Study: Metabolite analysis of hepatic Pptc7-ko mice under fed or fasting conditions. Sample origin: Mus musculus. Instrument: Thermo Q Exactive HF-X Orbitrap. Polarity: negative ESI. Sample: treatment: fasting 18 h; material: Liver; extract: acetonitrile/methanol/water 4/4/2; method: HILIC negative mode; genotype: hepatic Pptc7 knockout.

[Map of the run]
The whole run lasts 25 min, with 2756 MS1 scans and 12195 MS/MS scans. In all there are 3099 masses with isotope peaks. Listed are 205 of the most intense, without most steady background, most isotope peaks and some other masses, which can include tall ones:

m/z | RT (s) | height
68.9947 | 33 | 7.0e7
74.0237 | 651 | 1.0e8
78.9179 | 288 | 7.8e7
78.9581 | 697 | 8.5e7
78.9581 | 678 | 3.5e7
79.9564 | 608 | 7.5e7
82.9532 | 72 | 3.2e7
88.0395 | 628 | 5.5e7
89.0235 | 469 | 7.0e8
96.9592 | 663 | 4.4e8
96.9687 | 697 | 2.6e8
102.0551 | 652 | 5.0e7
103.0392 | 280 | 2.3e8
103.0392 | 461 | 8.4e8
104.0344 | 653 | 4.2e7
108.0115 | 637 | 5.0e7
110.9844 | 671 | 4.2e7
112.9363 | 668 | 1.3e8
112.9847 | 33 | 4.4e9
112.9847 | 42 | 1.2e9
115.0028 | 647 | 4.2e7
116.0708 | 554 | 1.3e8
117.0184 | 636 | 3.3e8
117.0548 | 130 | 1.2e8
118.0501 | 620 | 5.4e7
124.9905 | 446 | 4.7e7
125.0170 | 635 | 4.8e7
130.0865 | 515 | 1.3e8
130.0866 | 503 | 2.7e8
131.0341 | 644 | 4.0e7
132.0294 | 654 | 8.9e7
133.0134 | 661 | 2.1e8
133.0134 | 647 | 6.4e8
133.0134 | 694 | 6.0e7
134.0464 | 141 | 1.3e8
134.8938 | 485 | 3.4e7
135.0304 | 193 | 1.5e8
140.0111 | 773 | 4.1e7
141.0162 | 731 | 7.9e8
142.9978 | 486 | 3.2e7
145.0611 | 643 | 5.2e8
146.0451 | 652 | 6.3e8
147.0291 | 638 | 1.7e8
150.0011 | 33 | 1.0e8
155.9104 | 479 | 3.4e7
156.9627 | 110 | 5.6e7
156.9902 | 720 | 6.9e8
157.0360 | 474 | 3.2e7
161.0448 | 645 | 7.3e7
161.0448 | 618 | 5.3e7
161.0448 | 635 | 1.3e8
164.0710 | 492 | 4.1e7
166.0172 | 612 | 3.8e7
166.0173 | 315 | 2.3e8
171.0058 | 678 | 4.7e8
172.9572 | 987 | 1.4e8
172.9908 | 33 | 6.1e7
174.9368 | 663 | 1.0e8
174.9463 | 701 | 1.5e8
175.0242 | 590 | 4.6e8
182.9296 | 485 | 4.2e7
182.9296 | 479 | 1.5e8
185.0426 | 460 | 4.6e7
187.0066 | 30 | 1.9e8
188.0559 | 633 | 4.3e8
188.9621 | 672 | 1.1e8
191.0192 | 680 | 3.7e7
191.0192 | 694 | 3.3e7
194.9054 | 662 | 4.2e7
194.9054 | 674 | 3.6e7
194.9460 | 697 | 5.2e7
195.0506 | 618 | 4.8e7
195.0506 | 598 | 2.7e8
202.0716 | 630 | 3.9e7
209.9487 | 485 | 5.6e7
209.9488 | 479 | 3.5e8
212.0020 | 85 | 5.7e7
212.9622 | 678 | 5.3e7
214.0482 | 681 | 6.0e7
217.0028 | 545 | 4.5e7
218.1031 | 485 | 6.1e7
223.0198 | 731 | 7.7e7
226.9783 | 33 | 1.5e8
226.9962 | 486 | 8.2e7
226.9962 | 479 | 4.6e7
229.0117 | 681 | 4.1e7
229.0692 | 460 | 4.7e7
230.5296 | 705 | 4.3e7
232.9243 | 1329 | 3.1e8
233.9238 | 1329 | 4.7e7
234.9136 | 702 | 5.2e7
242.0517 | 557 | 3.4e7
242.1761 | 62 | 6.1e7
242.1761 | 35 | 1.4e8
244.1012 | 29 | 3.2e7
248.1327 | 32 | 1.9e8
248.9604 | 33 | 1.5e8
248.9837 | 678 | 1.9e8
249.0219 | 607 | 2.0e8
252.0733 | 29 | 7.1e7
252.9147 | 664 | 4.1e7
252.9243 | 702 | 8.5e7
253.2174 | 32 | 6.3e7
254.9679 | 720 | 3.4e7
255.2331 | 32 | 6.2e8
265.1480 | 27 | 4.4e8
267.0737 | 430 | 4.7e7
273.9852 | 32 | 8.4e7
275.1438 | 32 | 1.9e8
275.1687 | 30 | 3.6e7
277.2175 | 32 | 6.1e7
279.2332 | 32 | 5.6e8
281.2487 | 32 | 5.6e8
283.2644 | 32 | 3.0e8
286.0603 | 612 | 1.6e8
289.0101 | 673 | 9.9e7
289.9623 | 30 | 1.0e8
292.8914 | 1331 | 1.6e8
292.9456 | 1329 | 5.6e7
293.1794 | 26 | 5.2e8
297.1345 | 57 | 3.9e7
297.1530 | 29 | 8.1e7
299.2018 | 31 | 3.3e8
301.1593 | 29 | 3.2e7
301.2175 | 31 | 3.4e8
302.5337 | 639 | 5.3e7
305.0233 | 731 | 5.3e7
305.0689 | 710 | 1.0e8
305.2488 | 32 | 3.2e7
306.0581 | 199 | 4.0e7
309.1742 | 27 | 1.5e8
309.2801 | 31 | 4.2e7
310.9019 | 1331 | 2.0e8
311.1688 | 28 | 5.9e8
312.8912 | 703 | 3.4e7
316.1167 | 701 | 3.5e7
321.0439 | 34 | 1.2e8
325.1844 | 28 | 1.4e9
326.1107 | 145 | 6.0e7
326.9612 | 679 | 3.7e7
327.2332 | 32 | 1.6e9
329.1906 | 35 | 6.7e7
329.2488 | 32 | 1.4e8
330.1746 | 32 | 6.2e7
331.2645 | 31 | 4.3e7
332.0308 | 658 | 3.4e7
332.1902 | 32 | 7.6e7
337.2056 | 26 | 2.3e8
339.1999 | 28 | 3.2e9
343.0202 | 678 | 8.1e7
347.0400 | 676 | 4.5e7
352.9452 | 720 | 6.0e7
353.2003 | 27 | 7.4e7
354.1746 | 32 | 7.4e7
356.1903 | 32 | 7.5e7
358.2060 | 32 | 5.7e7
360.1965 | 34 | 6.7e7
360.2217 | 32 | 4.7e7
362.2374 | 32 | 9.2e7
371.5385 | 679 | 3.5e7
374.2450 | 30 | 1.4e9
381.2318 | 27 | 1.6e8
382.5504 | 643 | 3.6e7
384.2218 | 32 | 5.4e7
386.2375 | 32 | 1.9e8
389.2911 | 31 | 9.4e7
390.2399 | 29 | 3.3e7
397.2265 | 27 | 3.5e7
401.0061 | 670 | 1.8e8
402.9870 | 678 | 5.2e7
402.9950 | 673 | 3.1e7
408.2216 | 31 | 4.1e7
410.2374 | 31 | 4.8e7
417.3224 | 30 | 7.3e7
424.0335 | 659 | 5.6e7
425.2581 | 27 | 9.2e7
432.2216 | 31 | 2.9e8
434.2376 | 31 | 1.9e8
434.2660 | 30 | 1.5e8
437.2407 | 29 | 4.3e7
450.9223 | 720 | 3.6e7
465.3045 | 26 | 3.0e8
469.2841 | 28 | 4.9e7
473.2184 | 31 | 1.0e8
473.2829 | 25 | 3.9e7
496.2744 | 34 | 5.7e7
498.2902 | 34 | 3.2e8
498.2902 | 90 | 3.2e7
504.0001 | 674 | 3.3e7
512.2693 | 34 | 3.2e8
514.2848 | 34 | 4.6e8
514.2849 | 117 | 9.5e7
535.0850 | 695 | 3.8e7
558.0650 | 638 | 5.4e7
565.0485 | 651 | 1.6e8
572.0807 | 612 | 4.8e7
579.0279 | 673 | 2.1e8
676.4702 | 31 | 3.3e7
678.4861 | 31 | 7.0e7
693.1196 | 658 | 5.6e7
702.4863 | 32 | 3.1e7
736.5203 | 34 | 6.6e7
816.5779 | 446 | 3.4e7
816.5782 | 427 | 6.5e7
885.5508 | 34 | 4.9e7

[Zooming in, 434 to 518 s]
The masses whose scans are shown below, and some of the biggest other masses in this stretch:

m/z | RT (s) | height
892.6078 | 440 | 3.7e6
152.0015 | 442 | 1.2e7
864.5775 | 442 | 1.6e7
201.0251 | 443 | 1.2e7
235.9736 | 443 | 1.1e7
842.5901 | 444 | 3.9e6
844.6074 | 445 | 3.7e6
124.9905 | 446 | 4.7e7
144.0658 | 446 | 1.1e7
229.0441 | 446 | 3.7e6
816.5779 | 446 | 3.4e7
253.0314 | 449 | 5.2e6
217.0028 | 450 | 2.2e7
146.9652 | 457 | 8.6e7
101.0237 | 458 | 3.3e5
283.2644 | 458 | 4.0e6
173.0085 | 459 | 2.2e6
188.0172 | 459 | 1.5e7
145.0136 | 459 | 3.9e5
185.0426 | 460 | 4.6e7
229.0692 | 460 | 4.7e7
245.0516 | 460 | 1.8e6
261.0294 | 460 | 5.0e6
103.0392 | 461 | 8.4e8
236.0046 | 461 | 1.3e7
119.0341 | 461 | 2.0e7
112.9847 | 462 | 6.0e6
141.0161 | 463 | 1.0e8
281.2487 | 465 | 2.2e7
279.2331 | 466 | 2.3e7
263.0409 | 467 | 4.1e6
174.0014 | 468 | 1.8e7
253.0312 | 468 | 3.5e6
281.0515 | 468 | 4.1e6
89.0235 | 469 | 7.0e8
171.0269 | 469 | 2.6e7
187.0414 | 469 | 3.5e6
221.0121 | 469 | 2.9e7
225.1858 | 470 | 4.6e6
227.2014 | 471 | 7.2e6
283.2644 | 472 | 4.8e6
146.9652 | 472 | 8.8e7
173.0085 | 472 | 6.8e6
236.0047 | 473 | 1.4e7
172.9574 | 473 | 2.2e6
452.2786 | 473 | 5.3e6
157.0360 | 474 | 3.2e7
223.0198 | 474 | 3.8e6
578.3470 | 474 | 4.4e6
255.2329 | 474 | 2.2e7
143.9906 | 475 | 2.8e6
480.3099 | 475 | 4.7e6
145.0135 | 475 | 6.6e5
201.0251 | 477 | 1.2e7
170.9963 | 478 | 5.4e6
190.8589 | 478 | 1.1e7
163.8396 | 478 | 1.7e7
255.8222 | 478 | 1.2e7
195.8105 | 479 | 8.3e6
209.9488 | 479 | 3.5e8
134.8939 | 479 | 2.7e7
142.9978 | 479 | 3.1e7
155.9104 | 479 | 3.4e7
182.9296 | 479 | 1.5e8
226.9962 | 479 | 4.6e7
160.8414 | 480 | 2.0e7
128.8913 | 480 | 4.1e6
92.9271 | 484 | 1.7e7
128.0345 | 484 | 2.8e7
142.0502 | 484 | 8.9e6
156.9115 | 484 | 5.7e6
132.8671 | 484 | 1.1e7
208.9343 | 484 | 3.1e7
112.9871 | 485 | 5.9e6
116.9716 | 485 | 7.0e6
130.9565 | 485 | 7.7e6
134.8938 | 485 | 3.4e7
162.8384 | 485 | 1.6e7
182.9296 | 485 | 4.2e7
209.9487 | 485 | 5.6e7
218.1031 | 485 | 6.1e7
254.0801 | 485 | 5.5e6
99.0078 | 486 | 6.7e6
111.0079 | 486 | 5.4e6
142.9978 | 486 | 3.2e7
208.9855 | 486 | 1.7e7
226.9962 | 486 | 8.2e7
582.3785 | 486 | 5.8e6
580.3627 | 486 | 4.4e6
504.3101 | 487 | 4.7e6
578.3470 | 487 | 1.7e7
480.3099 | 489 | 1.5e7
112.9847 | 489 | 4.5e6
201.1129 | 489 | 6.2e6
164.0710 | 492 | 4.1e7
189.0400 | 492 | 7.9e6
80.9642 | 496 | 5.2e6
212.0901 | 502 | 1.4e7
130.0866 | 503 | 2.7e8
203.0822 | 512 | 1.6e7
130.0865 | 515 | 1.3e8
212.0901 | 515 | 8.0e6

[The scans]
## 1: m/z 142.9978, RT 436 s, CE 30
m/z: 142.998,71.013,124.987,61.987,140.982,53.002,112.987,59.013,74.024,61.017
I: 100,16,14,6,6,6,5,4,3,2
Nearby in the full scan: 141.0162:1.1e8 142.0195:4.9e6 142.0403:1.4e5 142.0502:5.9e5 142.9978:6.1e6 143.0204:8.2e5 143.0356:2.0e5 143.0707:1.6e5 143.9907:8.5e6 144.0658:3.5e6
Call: Ion formula C5H3O5-; adduct and structure open. Confidence 1.00.
Peak assignments: 53.002 C3HO- (loss of C2H2O4) | 59.013 C2H3O2- (loss of C3O3) | 71.013 C3H3O2- (loss of C2O3) | 112.987 C4HO4- (loss of CH2O) | 142.998 C5H3O5- (precursor)

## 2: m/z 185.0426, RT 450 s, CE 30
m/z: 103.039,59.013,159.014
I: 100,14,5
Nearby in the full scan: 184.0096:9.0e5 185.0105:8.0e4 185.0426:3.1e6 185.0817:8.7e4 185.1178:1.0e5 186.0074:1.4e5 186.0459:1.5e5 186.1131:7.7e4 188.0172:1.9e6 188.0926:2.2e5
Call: No confident formula. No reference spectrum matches.

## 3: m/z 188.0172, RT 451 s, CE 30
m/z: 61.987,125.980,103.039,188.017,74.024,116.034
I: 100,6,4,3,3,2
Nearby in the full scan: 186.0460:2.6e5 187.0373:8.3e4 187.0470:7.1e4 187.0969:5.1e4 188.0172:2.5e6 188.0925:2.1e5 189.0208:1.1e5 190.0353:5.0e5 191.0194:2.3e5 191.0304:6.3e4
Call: Reads as inorganic or metal-containing ion. This scan alone may not settle the call. Confidence 0.78.

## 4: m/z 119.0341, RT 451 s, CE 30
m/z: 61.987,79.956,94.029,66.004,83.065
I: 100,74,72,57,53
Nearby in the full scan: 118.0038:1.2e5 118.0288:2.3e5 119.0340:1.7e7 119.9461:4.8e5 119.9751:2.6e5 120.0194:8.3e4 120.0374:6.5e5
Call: Best ion formula, uncertain: C4H7O4-. This ion alone may not settle the call. Some main peaks are unassigned, so the spectrum may be mixed.

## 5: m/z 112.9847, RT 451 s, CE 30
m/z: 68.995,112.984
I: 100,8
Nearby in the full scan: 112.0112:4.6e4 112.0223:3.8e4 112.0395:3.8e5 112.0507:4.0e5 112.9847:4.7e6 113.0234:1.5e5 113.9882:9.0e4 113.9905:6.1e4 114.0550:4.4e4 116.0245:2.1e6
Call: Likely Trifluoroacetic acid, O=C(O)C(F)(F)F (C2HF3O2, [M-H]-). This scan alone may not settle the call. Confidence 0.77.
Possible structures for C2HF3O2 [M-H]- (probability): Trifluoroacetic acid, O=C(O)C(F)(F)F: 0.77 | something else: 0.23
Peak assignments: 68.995 CF3- (loss of CO2) | 112.984 C2F3O2- (precursor)

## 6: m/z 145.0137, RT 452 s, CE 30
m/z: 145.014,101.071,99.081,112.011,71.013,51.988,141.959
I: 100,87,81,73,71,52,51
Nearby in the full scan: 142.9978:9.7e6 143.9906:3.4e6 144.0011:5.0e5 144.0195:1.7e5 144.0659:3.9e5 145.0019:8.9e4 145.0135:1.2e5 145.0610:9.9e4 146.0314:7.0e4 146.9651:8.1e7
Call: Ion formula C5H5O5-; adduct and structure open. This scan alone may not settle the call. The spectrum may be mixed.

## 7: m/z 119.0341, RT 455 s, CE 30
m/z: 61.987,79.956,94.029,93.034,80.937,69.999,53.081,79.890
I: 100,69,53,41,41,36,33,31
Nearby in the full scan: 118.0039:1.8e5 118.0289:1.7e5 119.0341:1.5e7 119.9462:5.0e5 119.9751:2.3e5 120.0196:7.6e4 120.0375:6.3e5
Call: Best ion formula, uncertain: C4H7O4-. This scan alone may not settle the call. Some main peaks are unassigned, so the spectrum may be mixed.

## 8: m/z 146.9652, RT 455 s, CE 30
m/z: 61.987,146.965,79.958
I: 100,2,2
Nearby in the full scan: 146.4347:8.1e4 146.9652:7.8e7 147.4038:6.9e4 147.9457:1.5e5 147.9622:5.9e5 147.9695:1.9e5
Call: Reads as inorganic or metal-containing ion. Confidence 0.65.

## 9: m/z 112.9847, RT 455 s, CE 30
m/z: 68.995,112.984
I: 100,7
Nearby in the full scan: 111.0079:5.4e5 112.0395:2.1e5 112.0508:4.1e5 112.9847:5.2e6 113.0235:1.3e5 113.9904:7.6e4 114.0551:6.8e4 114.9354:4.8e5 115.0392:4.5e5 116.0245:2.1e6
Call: Likely Trifluoroacetic acid, O=C(O)C(F)(F)F (C2HF3O2, [M-H]-). Confidence 0.77. Likely class: Carboxylic acids and derivatives. This scan alone may not settle the call.
Possible structures for C2HF3O2 [M-H]- (probability): Trifluoroacetic acid, O=C(O)C(F)(F)F: 0.77 | something else: 0.23
Peak assignments: 68.995 CF3- (loss of CO2) | 112.984 C2F3O2- (precursor)

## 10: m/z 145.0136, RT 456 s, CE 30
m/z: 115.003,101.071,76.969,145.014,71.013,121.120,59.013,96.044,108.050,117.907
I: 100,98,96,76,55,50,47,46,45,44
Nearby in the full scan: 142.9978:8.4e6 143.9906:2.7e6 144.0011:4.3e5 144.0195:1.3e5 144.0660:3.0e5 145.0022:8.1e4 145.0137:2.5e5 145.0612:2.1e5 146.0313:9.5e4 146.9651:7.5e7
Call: Best ion formula, uncertain: C5H5O5-. The spectrum may be mixed.

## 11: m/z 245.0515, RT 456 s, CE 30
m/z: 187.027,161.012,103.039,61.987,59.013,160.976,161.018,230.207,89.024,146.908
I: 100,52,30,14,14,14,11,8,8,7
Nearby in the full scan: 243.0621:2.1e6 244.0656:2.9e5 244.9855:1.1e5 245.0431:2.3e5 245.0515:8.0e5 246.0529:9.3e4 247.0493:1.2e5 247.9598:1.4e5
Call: No confident formula. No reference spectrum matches.

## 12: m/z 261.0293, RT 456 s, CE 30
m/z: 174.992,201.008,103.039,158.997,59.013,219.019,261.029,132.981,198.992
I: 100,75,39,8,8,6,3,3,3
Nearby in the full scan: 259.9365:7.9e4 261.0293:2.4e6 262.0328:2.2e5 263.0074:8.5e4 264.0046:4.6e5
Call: Losses from the precursor: C2H4O2 to 201.008. Ranked ion formulas (unconfirmed): C7H9N4O5S- 0.66. Top candidate: [M-H]- of C7H10N4O5S. Under C7H9N4O5S-: assigned ions: 219.019 C5H7N4O4S-, 201.008 C5H5N4O3S-, 103.039 C4H7O3-, 59.013 C2H3O2-. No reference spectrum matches.

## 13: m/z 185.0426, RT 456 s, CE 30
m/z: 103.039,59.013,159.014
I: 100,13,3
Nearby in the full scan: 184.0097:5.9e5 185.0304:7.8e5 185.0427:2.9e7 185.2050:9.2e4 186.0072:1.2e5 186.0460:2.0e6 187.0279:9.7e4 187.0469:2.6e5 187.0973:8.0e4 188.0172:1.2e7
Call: No confident formula. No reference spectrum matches.

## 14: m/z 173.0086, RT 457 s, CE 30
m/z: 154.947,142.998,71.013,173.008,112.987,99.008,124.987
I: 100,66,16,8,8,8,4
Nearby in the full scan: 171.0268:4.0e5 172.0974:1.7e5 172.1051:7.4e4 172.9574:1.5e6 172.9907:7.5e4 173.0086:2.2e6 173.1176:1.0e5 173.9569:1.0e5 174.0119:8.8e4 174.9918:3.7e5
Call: Ion formula C6H5O6-; adduct and structure open. Some main peaks are unassigned, so the spectrum may be mixed.

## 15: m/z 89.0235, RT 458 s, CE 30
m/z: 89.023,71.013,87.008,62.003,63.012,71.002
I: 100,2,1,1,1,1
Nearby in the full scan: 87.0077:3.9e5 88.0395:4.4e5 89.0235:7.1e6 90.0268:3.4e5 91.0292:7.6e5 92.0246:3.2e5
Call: C3H5O3-; most likely C3H6O3 as [M-H]-. No structure assigned.

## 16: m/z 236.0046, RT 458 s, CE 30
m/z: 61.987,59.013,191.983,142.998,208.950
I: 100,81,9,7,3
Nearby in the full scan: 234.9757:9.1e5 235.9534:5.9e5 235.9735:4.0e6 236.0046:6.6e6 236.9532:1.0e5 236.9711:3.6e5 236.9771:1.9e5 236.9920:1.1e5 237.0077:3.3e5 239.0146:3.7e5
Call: Ranked ion formulas (unconfirmed): C6H6NO9- 0.70; C7H10NO4S2- 0.29. Under C6H6NO9-: assigned ions: 142.998 C5H3O5-, 59.013 C2H3O2-. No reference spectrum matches.

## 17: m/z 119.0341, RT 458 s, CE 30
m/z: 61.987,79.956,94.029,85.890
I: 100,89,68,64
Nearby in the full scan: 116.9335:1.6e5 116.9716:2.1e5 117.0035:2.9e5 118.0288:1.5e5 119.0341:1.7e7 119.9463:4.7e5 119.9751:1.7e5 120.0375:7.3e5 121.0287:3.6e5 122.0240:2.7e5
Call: Best ion formula, uncertain: C4H7O4-. This scan alone may not settle the call. Some main peaks are unassigned, so the spectrum may be mixed.

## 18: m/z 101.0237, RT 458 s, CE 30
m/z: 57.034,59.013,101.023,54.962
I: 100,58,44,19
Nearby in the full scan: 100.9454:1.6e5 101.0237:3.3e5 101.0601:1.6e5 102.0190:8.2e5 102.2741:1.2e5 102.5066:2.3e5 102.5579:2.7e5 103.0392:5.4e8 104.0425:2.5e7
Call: Best ion formula, uncertain: C4H5O3-. This scan alone may not settle the call. Confidence 0.90.
Peak assignments: 57.034 C3H5O- (loss of CO2) | 59.013 C2H3O2- (loss of C2H2O) | 101.023 C4H5O3- (precursor)

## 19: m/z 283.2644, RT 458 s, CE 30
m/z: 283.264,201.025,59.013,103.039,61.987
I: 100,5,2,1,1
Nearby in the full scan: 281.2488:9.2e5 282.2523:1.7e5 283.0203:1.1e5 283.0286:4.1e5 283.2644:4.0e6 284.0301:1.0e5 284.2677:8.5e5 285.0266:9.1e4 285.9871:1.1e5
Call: Ion formula C18H35O2-; adduct and structure open.

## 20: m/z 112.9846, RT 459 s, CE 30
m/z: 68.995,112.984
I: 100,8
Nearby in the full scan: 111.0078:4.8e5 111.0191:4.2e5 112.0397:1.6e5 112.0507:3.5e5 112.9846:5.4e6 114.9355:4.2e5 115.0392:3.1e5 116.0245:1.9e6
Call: Likely Trifluoroacetic acid, O=C(O)C(F)(F)F (C2HF3O2, [M-H]-). Confidence 0.77. Likely class: Carboxylic acids and derivatives. This scan alone may not settle the call.
Possible structures for C2HF3O2 [M-H]- (probability): Trifluoroacetic acid, O=C(O)C(F)(F)F: 0.77 | something else: 0.23
Peak assignments: 68.995 CF3- (loss of CO2) | 112.984 C2F3O2- (precursor)

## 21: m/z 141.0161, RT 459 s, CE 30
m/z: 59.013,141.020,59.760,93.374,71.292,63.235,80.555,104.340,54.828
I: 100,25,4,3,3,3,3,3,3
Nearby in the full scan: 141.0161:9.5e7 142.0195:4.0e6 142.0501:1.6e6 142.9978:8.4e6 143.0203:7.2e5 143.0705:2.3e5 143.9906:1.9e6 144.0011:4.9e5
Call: Best ion formula, uncertain: C4H6NaO4-. This ion alone may not settle the call. Confidence 0.55.
Peak assignments: 59.013 C2H3O2- (loss of C2H3NaO2)

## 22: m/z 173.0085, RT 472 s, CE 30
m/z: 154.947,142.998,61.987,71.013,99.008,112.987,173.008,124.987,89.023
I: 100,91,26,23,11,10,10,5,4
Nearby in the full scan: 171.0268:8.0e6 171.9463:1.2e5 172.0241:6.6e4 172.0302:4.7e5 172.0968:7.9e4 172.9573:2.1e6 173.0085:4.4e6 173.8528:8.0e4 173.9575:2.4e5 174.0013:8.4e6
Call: Ion formula C6H5O6-; adduct and structure open. Confidence 1.00. Likely class: Lactones.
Peak assignments: 71.013 C3H3O2- | 99.008 C4H3O3- (loss of C2H2O3) | 112.987 C4HO4- (loss of C2H4O2) | 142.998 C5H3O5- (loss of CH2O) | 173.008 C6H5O6- (precursor)

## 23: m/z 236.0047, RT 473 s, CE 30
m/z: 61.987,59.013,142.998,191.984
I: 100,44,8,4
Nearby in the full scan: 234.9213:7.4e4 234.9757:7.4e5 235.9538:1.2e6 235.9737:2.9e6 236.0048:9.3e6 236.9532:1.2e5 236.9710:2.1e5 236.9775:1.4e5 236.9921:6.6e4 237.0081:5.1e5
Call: Ranked ion formulas (unconfirmed): C6H6NO9- 0.60; C7H10NO4S2- 0.40. Under C6H6NO9-: peaks explained: 142.998 C5H3O5-, 59.013 C2H3O2-. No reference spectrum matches.

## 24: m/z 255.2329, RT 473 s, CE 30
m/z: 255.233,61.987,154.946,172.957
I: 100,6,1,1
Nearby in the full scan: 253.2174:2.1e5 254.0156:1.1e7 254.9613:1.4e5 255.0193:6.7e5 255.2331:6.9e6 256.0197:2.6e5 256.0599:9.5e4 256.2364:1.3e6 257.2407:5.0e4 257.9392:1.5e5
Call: Ion formula C16H31O2-; adduct and structure open. Possibly formed in the source.

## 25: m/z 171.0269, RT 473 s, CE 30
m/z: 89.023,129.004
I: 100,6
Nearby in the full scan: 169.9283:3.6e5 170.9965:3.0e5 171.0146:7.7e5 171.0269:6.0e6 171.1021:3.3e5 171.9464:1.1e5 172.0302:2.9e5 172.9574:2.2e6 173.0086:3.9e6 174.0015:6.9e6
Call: This mass peaks at the same time as that of scan 15, and together they fit one molecule, C3H6O3, as [M-H]- there and [M-H+CH3COONa]- here. The ion is then C5H8NaO5-.
Peak assignments: 89.023 C3H5O3- (loss of C2H3NaO2)

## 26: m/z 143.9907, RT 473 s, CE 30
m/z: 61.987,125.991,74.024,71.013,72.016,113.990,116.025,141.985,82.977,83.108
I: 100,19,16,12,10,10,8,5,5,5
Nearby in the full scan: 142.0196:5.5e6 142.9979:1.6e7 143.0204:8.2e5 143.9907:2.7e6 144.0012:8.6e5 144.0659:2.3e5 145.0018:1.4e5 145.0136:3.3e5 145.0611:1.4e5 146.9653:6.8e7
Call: No confident formula. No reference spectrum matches.

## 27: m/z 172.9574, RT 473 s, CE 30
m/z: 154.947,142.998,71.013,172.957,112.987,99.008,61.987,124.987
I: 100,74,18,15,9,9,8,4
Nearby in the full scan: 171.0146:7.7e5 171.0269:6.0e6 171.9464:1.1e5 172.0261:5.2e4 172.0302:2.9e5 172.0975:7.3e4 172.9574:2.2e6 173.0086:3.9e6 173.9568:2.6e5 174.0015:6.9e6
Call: Reads as inorganic or metal-containing ion. Confidence 0.80. The spectrum may be mixed.

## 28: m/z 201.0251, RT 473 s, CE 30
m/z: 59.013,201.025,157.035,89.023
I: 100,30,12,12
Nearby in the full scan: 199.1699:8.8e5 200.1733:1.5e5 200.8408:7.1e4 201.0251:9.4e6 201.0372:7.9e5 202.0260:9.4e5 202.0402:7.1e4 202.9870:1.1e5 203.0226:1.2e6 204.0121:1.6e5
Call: Losses from the precursor: CO2 to 157.035. Ranked ion formulas (unconfirmed): C5H5N4O5- 0.20. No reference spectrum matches.

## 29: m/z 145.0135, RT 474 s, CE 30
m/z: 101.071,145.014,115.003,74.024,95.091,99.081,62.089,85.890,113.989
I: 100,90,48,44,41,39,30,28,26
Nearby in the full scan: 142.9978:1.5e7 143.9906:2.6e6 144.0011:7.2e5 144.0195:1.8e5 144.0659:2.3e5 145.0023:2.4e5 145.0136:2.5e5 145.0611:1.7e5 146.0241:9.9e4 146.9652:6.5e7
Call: Ion formula C5H5O5-; adduct and structure open. This scan alone may not settle the call. The spectrum may be mixed.

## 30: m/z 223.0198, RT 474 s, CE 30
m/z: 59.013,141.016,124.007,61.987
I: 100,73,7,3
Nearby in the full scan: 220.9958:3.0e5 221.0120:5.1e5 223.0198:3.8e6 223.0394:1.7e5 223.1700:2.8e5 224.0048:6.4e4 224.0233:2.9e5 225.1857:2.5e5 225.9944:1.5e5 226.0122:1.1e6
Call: Probably not a sample metabolite as such: salt cluster ion, C6H9O6Na2-. Confidence 0.97.

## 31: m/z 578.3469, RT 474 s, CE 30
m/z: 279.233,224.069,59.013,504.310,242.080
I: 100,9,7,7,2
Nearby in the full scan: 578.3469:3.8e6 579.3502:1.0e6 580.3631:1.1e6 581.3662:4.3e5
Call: Tentatively the lipid LPC 18:2 (C26H50NO7P, [M+CH3COO]-). Confidence 0.67.
Peak assignments: 59.013 C2H3O2- | 279.233 C18H31O2-

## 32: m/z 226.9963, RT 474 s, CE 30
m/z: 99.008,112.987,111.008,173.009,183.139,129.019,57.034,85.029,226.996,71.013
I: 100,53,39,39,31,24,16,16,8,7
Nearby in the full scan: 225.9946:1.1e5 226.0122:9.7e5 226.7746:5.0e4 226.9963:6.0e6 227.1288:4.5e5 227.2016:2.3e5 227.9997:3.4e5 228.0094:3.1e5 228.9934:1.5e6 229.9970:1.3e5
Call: C6H8ClO7-; most likely C6H9ClO7 as [M-H]-. No structure assigned. Confidence 0.80.
Possible structures (probability): O=C1OC(C(O)CO)C2(O)OC12O as [M+Cl]-: 0.08 | 5-[(1S)-1,2-dihydroxyethyl]-4-hydroperoxyoxolane-2,3-dione, O=C1OC(C(O)CO)C(OO)C1=O as [M+Cl]-: 0.07 | 5-[(1S)-1,2-dihydroxyethyl]-3,3-dihydroxyoxolane-2,4-dione, O=C1OC(C(O)CO)C(=O)C1(O)O as [M+Cl]-: 0.06 | O=C(O)C(O)C(O)C(Cl)C(O)C(=O)O as [M-H]- (in silico): 0.04 | something else: 0.75
Peak assignments: 57.034 C3H5O- | 71.013 C3H3O2- | 85.029 C4H5O2- | 99.008 C4H3O3- | 111.008 C5H3O3- | 112.987 C4HO4- | 129.019 C5H5O4- (loss of CH3ClO3) | 173.009 C6H5O6- | 226.996 C6H8ClO7- (precursor)

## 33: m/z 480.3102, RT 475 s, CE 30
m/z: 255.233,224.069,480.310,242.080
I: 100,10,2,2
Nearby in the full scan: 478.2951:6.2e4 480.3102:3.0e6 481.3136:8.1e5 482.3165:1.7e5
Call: C23H47NO7P-; most likely C23H48NO7P as [M-H]-. No structure assigned. Confidence 0.99. Likely class: Glycerophospholipids.
Peak assignments: 255.233 C16H31O2- | 480.310 C23H47NO7P- (precursor)

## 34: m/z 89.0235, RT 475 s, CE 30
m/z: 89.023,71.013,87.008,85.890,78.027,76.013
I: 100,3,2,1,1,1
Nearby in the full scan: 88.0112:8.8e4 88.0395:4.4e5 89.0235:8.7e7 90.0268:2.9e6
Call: Losses from the precursor: H2O to 71.013. No confident formula. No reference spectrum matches.

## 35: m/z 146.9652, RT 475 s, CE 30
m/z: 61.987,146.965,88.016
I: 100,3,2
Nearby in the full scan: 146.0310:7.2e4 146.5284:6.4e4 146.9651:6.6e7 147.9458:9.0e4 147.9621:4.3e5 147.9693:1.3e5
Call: Reads as inorganic or metal-containing ion. Confidence 0.65.

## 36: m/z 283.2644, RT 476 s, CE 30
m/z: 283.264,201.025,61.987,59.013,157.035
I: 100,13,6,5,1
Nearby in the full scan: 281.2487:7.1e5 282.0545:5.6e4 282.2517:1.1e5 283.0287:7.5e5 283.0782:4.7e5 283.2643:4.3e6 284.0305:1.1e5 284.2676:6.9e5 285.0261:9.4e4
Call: Ion formula C18H35O2-; adduct and structure open.

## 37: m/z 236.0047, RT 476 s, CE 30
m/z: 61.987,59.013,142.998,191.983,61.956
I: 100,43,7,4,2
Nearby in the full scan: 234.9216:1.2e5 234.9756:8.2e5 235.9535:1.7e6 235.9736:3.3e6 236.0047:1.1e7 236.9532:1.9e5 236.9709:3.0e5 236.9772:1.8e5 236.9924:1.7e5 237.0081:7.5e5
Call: Ranked ion formulas (unconfirmed): C6H6NO9- 0.66; C7H10NO4S2- 0.34. Under C6H6NO9-: assigned ions: 142.998 C5H3O5-, 59.013 C2H3O2-. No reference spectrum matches.

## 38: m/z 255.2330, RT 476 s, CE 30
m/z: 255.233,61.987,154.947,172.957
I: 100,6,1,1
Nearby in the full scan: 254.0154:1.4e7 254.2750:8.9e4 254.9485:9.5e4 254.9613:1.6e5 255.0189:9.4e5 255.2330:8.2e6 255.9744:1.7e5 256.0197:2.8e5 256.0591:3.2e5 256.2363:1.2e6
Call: Ion formula C16H31O2-; adduct and structure open. Possibly formed in the source.

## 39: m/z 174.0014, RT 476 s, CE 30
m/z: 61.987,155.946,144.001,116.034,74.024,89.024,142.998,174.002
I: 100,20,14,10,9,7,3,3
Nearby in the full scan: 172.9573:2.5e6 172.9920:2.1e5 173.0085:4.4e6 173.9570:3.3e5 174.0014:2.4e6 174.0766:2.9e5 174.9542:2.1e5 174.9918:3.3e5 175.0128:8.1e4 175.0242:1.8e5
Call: Reads as inorganic or metal-containing ion. Confidence 0.80.

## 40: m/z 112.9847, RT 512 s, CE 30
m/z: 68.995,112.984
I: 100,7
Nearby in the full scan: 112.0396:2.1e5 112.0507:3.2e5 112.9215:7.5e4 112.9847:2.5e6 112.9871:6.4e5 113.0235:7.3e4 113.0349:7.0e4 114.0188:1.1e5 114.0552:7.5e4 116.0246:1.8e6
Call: Likely Trifluoroacetic acid, O=C(O)C(F)(F)F (C2HF3O2, [M-H]-). Confidence 0.77. Likely class: Carboxylic acids and derivatives. This scan alone may not settle the call.
Possible structures for C2HF3O2 [M-H]- (probability): Trifluoroacetic acid, O=C(O)C(F)(F)F: 0.77 | something else: 0.23
Peak assignments: 68.995 CF3- (loss of CO2) | 112.984 C2F3O2- (precursor)

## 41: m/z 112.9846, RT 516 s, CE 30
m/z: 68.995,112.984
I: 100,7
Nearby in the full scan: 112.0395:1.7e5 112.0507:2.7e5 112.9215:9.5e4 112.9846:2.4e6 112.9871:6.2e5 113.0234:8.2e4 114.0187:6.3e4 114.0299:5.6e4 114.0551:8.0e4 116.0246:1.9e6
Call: Likely Trifluoroacetic acid, O=C(O)C(F)(F)F (C2HF3O2, [M-H]-). Confidence 0.77. Likely class: Carboxylic acids and derivatives. This scan alone may not settle the call.
Possible structures for C2HF3O2 [M-H]- (probability): Trifluoroacetic acid, O=C(O)C(F)(F)F: 0.77 | something else: 0.23
Peak assignments: 68.995 CF3- (loss of CO2) | 112.984 C2F3O2- (precursor)

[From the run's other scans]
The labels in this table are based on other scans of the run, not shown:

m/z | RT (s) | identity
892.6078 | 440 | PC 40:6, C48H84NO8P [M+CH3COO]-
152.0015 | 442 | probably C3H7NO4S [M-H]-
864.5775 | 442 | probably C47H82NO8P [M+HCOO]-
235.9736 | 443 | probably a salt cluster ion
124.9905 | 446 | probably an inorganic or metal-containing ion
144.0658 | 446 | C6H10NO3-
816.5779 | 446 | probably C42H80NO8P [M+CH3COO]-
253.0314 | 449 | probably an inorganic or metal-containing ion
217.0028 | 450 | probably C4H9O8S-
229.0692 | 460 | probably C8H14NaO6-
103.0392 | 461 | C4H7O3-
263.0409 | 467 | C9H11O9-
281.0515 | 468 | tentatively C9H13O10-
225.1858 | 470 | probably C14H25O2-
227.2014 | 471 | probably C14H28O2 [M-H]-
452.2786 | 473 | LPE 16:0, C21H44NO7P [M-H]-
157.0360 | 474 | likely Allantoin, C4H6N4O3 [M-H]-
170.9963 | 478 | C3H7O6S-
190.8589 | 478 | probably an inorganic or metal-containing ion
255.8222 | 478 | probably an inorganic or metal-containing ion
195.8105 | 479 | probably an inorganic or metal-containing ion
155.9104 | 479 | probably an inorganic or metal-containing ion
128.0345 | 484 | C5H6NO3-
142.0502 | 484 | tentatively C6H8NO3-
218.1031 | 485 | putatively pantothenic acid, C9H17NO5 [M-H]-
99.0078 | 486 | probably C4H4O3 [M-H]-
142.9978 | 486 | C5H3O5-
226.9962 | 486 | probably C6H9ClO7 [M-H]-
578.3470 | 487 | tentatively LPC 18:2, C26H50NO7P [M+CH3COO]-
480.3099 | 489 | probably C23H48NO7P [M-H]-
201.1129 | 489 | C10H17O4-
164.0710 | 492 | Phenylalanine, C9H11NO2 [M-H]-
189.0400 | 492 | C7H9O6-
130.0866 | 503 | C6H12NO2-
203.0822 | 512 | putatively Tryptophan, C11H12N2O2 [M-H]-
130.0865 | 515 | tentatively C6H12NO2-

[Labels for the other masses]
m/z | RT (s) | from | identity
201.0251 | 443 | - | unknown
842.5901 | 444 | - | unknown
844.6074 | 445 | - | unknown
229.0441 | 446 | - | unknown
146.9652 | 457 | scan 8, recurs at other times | probably an inorganic or metal-containing ion (perhaps background, or a peak's tail)
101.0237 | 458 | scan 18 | tentatively C4H5O3-
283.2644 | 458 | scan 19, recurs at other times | probably C18H35O2- (perhaps background, or a peak's tail)
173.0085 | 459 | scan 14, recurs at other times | probably C6H5O6- (the spectrum may be mixed) (perhaps background, or a peak's tail)
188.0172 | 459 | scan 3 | probably an inorganic or metal-containing ion
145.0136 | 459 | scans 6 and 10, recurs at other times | probably C5H5O5- (the spectrum may be mixed) (perhaps background, or a peak's tail)
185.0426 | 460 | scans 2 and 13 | unknown
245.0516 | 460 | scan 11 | unknown
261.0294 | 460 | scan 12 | unknown
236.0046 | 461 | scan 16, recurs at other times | unknown (perhaps background, or a peak's tail)
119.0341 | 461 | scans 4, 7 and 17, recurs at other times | tentatively C4H7O4- (the spectrum may be mixed) (perhaps background, or a peak's tail)
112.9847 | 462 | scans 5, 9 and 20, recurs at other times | likely Trifluoroacetic acid, C2HF3O2 [M-H]-, usually a lab contaminant (perhaps background, or a peak's tail)
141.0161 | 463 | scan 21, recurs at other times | tentatively C4H6NaO4- (perhaps background, or a peak's tail)
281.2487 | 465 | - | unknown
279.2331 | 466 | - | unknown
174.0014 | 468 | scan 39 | probably an inorganic or metal-containing ion
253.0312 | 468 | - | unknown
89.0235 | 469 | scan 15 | probably C3H6O3 [M-H]-
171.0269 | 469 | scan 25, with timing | probably [M-H+CH3COONa]- of the molecule that gives 89.0235 (C3H6O3)
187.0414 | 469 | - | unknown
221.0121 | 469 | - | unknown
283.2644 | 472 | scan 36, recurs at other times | probably C18H35O2- (perhaps background, or a peak's tail)
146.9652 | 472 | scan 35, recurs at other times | probably an inorganic or metal-containing ion (perhaps background, or a peak's tail)
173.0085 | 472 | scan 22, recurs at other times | C6H5O6- (perhaps background, or a peak's tail)
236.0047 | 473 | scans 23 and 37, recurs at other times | unknown (perhaps background, or a peak's tail)
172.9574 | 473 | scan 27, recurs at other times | probably an inorganic or metal-containing ion (perhaps background, or a peak's tail)
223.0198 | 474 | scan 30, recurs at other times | probably a salt cluster ion (perhaps background, or a peak's tail)
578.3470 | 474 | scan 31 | tentatively LPC 18:2, C26H50NO7P [M+CH3COO]-
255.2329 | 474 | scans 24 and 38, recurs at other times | probably C16H31O2- (perhaps background, or a peak's tail)
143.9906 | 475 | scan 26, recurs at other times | unknown (perhaps background, or a peak's tail)
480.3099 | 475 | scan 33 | probably C23H48NO7P [M-H]-
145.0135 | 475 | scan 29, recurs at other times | probably C5H5O5- (the spectrum may be mixed) (perhaps background, or a peak's tail)
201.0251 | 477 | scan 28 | unknown
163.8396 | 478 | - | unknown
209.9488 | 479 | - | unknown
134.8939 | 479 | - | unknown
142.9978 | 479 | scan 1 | C5H3O5-
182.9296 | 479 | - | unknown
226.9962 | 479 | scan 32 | probably C6H9ClO7 [M-H]-
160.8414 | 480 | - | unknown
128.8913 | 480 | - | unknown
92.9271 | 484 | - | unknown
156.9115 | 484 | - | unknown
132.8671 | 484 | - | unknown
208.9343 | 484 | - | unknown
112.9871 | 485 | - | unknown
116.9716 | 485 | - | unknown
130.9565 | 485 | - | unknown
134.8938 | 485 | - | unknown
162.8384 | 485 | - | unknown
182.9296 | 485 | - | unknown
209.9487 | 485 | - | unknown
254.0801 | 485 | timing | probably [M+Cl]- of the molecule that gives 218.1031 (putatively pantothenic acid)
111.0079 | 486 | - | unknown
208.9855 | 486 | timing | probably [M-H-H2O]- of the molecule that gives 226.9962 (C6H9ClO7)
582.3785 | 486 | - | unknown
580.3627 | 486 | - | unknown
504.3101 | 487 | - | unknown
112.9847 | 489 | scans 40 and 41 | likely Trifluoroacetic acid, C2HF3O2 [M-H]-, usually a lab contaminant
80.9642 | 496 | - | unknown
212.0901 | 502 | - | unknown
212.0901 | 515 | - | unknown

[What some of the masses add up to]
- At 469 s, 2 masses probably come from one molecule, C3H6O3: 89.0235 [M-H]- and 171.0269 [M-H+CH3COONa]-.
- At 485 s, 2 masses probably come from one molecule, putatively pantothenic acid (C9H17NO5): 218.1031 [M-H]- and 254.0801 [M+Cl]-.
- At 486 s, 2 masses probably come from one molecule, C6H9ClO7: 226.9962 [M-H]- and 208.9855 [M-H-H2O]-.